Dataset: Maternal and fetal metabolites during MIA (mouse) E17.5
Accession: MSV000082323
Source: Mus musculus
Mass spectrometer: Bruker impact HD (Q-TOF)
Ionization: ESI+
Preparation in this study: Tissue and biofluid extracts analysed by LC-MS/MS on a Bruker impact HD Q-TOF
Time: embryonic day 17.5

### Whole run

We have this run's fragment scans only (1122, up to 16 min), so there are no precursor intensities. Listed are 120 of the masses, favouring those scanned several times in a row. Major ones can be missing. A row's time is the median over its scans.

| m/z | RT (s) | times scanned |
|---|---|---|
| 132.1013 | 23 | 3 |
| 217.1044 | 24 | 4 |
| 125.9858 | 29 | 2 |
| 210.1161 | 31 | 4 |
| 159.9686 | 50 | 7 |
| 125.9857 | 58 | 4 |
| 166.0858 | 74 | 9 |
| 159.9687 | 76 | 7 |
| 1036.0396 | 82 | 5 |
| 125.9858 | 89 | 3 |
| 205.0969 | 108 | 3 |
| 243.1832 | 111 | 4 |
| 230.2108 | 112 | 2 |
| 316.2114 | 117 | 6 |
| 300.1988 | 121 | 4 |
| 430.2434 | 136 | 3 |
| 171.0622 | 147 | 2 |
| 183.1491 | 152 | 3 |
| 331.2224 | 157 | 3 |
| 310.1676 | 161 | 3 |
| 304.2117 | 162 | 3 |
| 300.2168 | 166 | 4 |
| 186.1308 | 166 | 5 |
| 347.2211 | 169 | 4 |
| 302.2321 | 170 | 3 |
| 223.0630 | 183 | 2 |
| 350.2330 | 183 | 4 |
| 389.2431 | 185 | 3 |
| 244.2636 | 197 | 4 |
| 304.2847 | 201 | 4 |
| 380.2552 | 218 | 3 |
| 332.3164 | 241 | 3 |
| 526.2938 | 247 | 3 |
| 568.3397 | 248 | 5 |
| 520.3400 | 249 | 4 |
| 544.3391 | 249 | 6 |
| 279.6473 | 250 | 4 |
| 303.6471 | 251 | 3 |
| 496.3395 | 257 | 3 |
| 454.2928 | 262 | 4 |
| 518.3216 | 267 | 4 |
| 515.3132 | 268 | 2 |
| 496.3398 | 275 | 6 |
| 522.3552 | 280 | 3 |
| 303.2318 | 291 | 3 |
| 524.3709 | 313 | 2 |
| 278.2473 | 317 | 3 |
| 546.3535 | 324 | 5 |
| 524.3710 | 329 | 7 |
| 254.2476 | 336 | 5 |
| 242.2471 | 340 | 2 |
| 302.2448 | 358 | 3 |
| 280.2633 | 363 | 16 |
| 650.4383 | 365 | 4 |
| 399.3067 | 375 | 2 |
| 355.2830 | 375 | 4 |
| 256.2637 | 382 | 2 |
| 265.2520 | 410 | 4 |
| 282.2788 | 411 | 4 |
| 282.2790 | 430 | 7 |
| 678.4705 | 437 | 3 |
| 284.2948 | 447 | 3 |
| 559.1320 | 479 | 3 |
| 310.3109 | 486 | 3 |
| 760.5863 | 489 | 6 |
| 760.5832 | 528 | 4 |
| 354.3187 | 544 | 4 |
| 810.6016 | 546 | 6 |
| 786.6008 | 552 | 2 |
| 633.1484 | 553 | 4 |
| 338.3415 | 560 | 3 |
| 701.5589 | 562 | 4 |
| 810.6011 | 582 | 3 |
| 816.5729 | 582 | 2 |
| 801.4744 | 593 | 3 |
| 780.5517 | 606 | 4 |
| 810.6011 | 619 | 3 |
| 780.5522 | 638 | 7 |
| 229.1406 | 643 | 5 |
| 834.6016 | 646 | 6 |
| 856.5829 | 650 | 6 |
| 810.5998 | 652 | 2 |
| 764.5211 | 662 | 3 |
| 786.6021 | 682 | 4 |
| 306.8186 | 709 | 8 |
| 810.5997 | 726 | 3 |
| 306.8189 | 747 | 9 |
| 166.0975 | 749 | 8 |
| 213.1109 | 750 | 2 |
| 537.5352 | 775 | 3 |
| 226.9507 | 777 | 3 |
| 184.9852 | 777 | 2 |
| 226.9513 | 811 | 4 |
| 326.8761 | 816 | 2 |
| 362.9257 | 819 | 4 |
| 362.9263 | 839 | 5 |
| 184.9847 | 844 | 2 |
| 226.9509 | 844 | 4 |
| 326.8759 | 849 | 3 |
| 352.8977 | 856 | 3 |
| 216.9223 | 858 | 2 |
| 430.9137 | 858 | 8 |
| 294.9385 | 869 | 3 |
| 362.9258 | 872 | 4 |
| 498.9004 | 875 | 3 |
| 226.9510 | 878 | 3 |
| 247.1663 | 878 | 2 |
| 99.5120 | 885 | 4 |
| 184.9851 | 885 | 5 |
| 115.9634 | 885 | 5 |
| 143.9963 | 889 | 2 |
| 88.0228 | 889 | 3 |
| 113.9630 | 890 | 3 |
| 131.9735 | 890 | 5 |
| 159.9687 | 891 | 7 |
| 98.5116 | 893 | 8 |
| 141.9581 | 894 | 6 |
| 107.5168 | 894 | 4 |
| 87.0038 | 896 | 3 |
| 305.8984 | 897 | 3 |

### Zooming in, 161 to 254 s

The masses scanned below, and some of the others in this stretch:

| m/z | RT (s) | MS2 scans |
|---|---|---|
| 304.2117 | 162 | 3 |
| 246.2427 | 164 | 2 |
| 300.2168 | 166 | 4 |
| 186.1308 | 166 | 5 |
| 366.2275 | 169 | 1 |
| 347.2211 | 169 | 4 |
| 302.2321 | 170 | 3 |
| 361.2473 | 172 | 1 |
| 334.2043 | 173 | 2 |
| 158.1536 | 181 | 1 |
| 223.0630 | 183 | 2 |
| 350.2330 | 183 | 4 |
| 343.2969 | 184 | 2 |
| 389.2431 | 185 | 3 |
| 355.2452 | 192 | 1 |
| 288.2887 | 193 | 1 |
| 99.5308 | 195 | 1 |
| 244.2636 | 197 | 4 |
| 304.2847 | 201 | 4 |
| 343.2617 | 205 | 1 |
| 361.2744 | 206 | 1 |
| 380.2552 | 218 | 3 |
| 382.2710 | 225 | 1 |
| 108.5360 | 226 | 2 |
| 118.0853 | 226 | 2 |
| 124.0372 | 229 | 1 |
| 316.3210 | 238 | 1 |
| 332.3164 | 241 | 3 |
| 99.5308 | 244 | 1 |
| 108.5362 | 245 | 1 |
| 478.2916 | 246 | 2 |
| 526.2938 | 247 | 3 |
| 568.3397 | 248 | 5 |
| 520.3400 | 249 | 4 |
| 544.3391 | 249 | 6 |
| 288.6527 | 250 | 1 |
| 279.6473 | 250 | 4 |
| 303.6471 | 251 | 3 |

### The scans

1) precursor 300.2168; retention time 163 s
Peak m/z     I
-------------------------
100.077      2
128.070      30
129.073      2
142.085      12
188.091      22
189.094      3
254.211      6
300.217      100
Likely formula C16H29NO4 ([M+H]+, ion C16H30NO4+). Confidence 0.99. Class: Carboxylic acids and derivatives.
Peak assignments: 100.077: C5H10NO+; 128.070: C6H10NO2+; 142.085: C7H12NO2+; 188.091: C8H14NO4+; 254.211: C15H28NO2+ loss of CH2O2; 300.217: precursor
Candidates for C16H29NO4 [M+H]+, with the chance of each: 4-(2-ethylhexoxy)-4-oxo-2-pyrrolidin-1-ylbutanoic acid, CCCCC(CC)COC(=O)CC(C(=O)O)N1CCCC1, p=0.22; CCCCC(CC)COC(=O)CCN1CCCC1C(=O)O (in silico), p=0.08; not listed, p=0.70

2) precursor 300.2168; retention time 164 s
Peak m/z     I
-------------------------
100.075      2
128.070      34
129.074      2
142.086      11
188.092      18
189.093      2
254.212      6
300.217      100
Likely formula C16H29NO4 ([M+H]+, ion C16H30NO4+). Confidence 0.99. Class: Carboxylic acids and derivatives.
Peak assignments: 100.075: C5H10NO+; 128.070: C6H10NO2+; 142.086: C7H12NO2+; 188.092: C8H14NO4+; 254.212: C15H28NO2+ loss of CH2O2; 300.217: precursor
Candidates for C16H29NO4 [M+H]+, with the chance of each: 4-(2-ethylhexoxy)-4-oxo-2-pyrrolidin-1-ylbutanoic acid, CCCCC(CC)COC(=O)CC(C(=O)O)N1CCCC1, p=0.22; CCCCC(CC)COC(=O)CCN1CCCC1C(=O)O (in silico), p=0.08; not listed, p=0.70

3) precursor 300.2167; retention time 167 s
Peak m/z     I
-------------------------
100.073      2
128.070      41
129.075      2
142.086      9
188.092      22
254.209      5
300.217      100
Likely formula C16H29NO4 ([M+H]+, ion C16H30NO4+). Confidence 0.99. Class: Carboxylic acids and derivatives.
Peak assignments: 128.070: C6H10NO2+; 142.086: C7H12NO2+; 188.092: C8H14NO4+; 300.217: precursor
Candidates for C16H29NO4 [M+H]+, with the chance of each: 4-(2-ethylhexoxy)-4-oxo-2-pyrrolidin-1-ylbutanoic acid, CCCCC(CC)COC(=O)CC(C(=O)O)N1CCCC1, p=0.22; CCCCC(CC)COC(=O)CCN1CCCC1C(=O)O (in silico), p=0.08; not listed, p=0.70

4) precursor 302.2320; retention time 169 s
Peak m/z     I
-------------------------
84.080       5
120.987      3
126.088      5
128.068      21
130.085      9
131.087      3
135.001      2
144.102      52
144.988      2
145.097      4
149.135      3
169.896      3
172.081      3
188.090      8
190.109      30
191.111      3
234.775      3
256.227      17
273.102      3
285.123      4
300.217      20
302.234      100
Best ion formula, uncertain: C16H32NO4+. This scan alone may not settle the call. Confidence 0.85.
Peak assignments: 84.080: C5H10N+; 130.085: C6H12NO2+; 144.102: C7H14NO2+; 188.090: C8H14NO4+; 256.227: C15H30NO2+ loss of CH2O2; 302.234: precursor

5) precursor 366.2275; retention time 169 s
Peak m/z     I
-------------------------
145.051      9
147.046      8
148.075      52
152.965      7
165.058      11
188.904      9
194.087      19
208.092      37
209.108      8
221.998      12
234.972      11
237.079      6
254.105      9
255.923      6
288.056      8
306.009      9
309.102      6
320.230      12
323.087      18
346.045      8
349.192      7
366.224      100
Best ion formula, uncertain: C20H32NO5+.

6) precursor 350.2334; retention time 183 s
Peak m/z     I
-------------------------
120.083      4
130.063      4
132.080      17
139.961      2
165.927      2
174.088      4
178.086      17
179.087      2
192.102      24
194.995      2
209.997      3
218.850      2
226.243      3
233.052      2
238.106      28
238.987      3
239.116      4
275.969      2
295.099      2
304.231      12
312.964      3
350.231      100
Likely formula C20H31NO4 ([M+H]+, ion C20H32NO4+). Confidence 0.92. Class: Carboxylic acids and derivatives.
Peak assignments: 132.080: C9H10N+; 178.086: C10H12NO2+; 192.102: C11H14NO2+; 238.106: C12H16NO4+; 350.231: precursor
Candidates for C20H31NO4 [M+H]+, with the chance of each: CCCCC(CC)COC(=O)CCNC(Cc1ccccc1)C(=O)O (in silico), p=0.16; not listed, p=0.84

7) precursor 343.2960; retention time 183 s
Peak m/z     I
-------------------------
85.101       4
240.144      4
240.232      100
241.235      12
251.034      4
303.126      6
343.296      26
The ion is C19H39N2O3+. Confidence 0.99. Class: Carboxylic acids and derivatives.
Peak assignments: 85.101: C6H13+; 240.232: C15H30NO+; 343.296: precursor

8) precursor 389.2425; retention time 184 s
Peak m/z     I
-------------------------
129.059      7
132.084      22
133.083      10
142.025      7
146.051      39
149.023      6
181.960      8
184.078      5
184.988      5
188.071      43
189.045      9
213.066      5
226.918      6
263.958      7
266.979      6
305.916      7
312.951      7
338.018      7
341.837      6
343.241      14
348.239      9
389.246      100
The ion is C22H33N2O4+. This scan alone may not settle the call.

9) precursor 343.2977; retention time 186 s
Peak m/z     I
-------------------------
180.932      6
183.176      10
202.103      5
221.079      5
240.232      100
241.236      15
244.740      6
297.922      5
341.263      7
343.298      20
The ion is C19H39N2O3+. This scan alone may not settle the call. Confidence 0.97.
Peak assignments: 240.232: C15H30NO+; 343.298: precursor

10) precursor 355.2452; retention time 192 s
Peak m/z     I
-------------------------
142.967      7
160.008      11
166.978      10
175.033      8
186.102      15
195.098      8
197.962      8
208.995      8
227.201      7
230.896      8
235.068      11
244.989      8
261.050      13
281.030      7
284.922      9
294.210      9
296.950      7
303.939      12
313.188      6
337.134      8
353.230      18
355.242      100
Best ion formula, uncertain: C18H36NaO5+. Another ion of the same compound would help confirm this.

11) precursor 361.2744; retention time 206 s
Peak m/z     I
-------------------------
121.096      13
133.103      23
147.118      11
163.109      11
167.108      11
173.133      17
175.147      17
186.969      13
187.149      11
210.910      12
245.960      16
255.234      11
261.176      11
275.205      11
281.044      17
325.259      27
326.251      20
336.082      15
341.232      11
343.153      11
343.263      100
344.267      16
The ion is C23H37O3+. Much of the strong signal is not assigned to this ion.

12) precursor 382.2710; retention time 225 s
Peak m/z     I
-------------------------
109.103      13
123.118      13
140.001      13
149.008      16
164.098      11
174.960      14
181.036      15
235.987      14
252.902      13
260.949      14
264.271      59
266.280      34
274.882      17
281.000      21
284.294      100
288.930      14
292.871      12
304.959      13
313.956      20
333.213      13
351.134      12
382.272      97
A weak lead: SPBP 18:0;O2, C18H40NO5P, [M+H]+. Much of the strong signal is not assigned to this ion.

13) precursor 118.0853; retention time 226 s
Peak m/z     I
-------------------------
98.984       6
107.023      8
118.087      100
Best ion formula, uncertain: C5H12NO2+. This scan alone may not settle the call.

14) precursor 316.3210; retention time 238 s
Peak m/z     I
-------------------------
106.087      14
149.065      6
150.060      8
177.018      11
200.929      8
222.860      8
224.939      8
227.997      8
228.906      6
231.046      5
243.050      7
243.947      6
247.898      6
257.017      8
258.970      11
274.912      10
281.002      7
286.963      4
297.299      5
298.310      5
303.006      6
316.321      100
Best ion formula, uncertain: C19H42NO2+.

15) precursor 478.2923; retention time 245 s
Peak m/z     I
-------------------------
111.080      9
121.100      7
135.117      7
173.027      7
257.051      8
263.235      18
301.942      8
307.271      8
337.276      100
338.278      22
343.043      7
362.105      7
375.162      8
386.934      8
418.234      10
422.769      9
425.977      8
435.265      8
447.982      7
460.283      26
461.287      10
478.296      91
Lipid: LPE 18:2 (C23H44NO7P, [M+H]+). The chain is known only by its carbons and double bonds.
Peak assignments: 111.080: C7H11O+; 121.100: C9H13+; 135.117: C10H15+; 337.276: C21H37O3+; 418.234: C20H37NO6P+ loss of C3H8O; 460.283: C23H43NO6P+ loss of H2O; 478.296: precursor

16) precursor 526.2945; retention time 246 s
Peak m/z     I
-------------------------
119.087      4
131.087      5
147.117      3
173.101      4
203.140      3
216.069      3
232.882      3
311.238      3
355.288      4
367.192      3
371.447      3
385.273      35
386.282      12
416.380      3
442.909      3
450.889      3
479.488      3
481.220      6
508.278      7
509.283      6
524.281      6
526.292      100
Fragments are those of a lysophosphatidylethanolamine. Mass fits LPE 22:6, C27H44NO7P, as [M+H]+. Double-bond position and branching are not determined.
Peak assignments: 147.117: C11H15+; 311.238: C22H31O+; 385.273: C25H37O3+; 386.282: C21H41NO3P+; 526.292: precursor

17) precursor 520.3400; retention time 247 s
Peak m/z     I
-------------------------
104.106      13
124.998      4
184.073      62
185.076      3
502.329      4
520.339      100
LPC 18:2, C26H50NO7P, [M+H]+; lysophosphatidylcholine by its class-specific fragments. Double-bond position and branching are not determined.
Peak assignments: 104.106: C5H14NO+; 184.073: C5H15NO4P+; 502.329: C26H49NO6P+ loss of H2O; 520.339: precursor

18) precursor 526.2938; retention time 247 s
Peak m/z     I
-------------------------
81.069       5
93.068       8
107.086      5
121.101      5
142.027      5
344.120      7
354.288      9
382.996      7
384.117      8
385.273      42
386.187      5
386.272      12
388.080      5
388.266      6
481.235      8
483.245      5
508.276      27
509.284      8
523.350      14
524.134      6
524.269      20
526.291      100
The ion is C27H45NO7P+. This scan alone may not settle the call.

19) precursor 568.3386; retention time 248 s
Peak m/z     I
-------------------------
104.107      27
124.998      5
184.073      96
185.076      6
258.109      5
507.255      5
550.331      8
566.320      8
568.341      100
lysophosphatidylcholine; LPC 22:6; C30H50NO7P; [M+H]+.
Peak assignments: 104.107: C5H14NO+; 184.073: C5H15NO4P+; 258.109: C8H21NO6P+; 550.331: C30H49NO6P+ loss of H2O; 568.341: precursor

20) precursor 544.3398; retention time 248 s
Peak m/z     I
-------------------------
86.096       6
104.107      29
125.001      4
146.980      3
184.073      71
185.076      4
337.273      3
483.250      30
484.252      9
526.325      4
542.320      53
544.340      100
[M+H]+ of LPC 20:4, C28H50NO7P. Confidence 0.91.
Peak assignments: 86.096: C5H12N+; 104.107: C5H14NO+; 125.001: C2H6O4P+; 184.073: C5H15NO4P+; 337.273: C21H37O3+; 544.340: precursor

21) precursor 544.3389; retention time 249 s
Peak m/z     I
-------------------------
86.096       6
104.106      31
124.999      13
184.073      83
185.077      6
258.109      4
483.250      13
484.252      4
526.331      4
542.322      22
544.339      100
LPC 20:4, C28H50NO7P, [M+H]+; lysophosphatidylcholine by its class-specific fragments.
Peak assignments: 86.096: C5H12N+; 104.106: C5H14NO+; 124.999: C2H6O4P+; 184.073: C5H15NO4P+; 258.109: C8H21NO6P+; 526.331: C28H49NO6P+ loss of H2O; 544.339: precursor

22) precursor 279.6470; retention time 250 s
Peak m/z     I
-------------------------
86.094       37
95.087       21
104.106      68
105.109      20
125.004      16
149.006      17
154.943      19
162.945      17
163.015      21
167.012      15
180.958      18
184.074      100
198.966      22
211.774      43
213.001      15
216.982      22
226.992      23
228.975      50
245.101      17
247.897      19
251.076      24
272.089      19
Unassigned.

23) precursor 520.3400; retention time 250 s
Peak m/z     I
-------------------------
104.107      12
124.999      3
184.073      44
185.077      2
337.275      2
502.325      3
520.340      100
[M+H]+ of LPC 18:2, C26H50NO7P (rule-based lipid annotation).
Peak assignments: 104.107: C5H14NO+; 124.999: C2H6O4P+; 184.073: C5H15NO4P+; 337.275: C21H37O3+; 502.325: C26H49NO6P+ loss of H2O; 520.340: precursor

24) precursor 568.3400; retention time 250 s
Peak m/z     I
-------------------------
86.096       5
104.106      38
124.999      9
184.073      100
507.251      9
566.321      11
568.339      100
Level 3: LPC 22:6 | C30H50NO7P | [M+H]+. The chain is known only by its carbons and double bonds.
Peak assignments: 86.096: C5H12N+; 104.106: C5H14NO+; 124.999: C2H6O4P+; 184.073: C5H15NO4P+; 568.339: precursor

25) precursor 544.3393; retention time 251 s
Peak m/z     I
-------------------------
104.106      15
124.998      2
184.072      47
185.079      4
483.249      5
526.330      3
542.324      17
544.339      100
lysophosphatidylcholine; LPC 20:4; C28H50NO7P; [M+H]+. Double-bond position and branching are not determined.
Peak assignments: 104.106: C5H14NO+; 124.998: C2H6O4P+; 184.072: C5H15NO4P+; 526.330: C28H49NO6P+ loss of H2O; 544.339: precursor

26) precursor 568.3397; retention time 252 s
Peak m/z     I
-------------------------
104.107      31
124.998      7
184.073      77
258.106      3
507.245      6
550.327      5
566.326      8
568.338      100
Fragments are those of a lysophosphatidylcholine. Mass fits LPC 22:6, C30H50NO7P, as [M+H]+.
Peak assignments: 104.107: C5H14NO+; 184.073: C5H15NO4P+; 550.327: C30H49NO6P+ loss of H2O; 568.338: precursor

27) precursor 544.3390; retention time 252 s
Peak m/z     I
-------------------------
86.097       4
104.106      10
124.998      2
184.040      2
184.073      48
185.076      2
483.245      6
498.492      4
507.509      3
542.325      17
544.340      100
Fragments are those of a lysophosphatidylcholine. Mass fits LPC 20:4, C28H50NO7P, as [M+H]+.
Peak assignments: 86.097: C5H12N+; 104.106: C5H14NO+; 184.040: C11H6NO2+; 184.073: C5H15NO4P+; 544.340: precursor

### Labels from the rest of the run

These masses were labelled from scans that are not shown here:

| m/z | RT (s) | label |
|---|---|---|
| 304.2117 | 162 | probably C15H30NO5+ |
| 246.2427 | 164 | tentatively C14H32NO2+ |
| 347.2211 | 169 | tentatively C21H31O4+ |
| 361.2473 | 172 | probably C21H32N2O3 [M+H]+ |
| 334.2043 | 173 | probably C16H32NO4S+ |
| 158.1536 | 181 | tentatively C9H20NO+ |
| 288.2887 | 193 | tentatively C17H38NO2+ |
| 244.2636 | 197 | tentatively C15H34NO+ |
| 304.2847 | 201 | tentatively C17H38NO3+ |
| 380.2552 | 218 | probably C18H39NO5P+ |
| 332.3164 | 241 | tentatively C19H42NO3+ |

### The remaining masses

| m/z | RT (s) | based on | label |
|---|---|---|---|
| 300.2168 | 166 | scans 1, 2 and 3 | probably C16H29NO4 [M+H]+ |
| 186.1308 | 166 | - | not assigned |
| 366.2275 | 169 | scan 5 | tentatively C20H32NO5+ |
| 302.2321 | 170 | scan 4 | tentatively C16H32NO4+ |
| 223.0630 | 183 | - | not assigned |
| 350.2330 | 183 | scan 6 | probably C20H31NO4 [M+H]+ |
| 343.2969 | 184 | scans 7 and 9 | C19H39N2O3+ |
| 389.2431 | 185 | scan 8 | probably C22H33N2O4+ |
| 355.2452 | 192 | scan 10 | tentatively C18H36NaO5+ |
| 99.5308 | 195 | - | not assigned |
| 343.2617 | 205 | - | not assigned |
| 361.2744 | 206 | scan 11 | probably C23H37O3+ (the spectrum may be mixed) |
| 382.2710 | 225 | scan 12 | tentatively SPBP 18:0;O2, C18H40NO5P [M+H]+ (the spectrum may be mixed) |
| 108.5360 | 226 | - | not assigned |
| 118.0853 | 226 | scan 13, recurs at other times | tentatively C5H12NO2+ (perhaps background, or a peak's tail) |
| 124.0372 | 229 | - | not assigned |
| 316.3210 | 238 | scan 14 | tentatively C19H42NO2+ |
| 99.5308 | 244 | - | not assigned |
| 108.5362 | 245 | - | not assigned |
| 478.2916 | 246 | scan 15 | LPE 18:2, C23H44NO7P [M+H]+ |
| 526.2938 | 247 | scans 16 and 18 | LPE 22:6, C27H44NO7P [M+H]+ |
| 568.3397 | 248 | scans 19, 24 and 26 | LPC 22:6, C30H50NO7P [M+H]+ |
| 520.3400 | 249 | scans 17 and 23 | LPC 18:2, C26H50NO7P [M+H]+ |
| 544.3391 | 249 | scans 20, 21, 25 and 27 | LPC 20:4, C28H50NO7P [M+H]+ |
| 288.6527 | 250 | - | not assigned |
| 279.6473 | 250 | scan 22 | not assigned |
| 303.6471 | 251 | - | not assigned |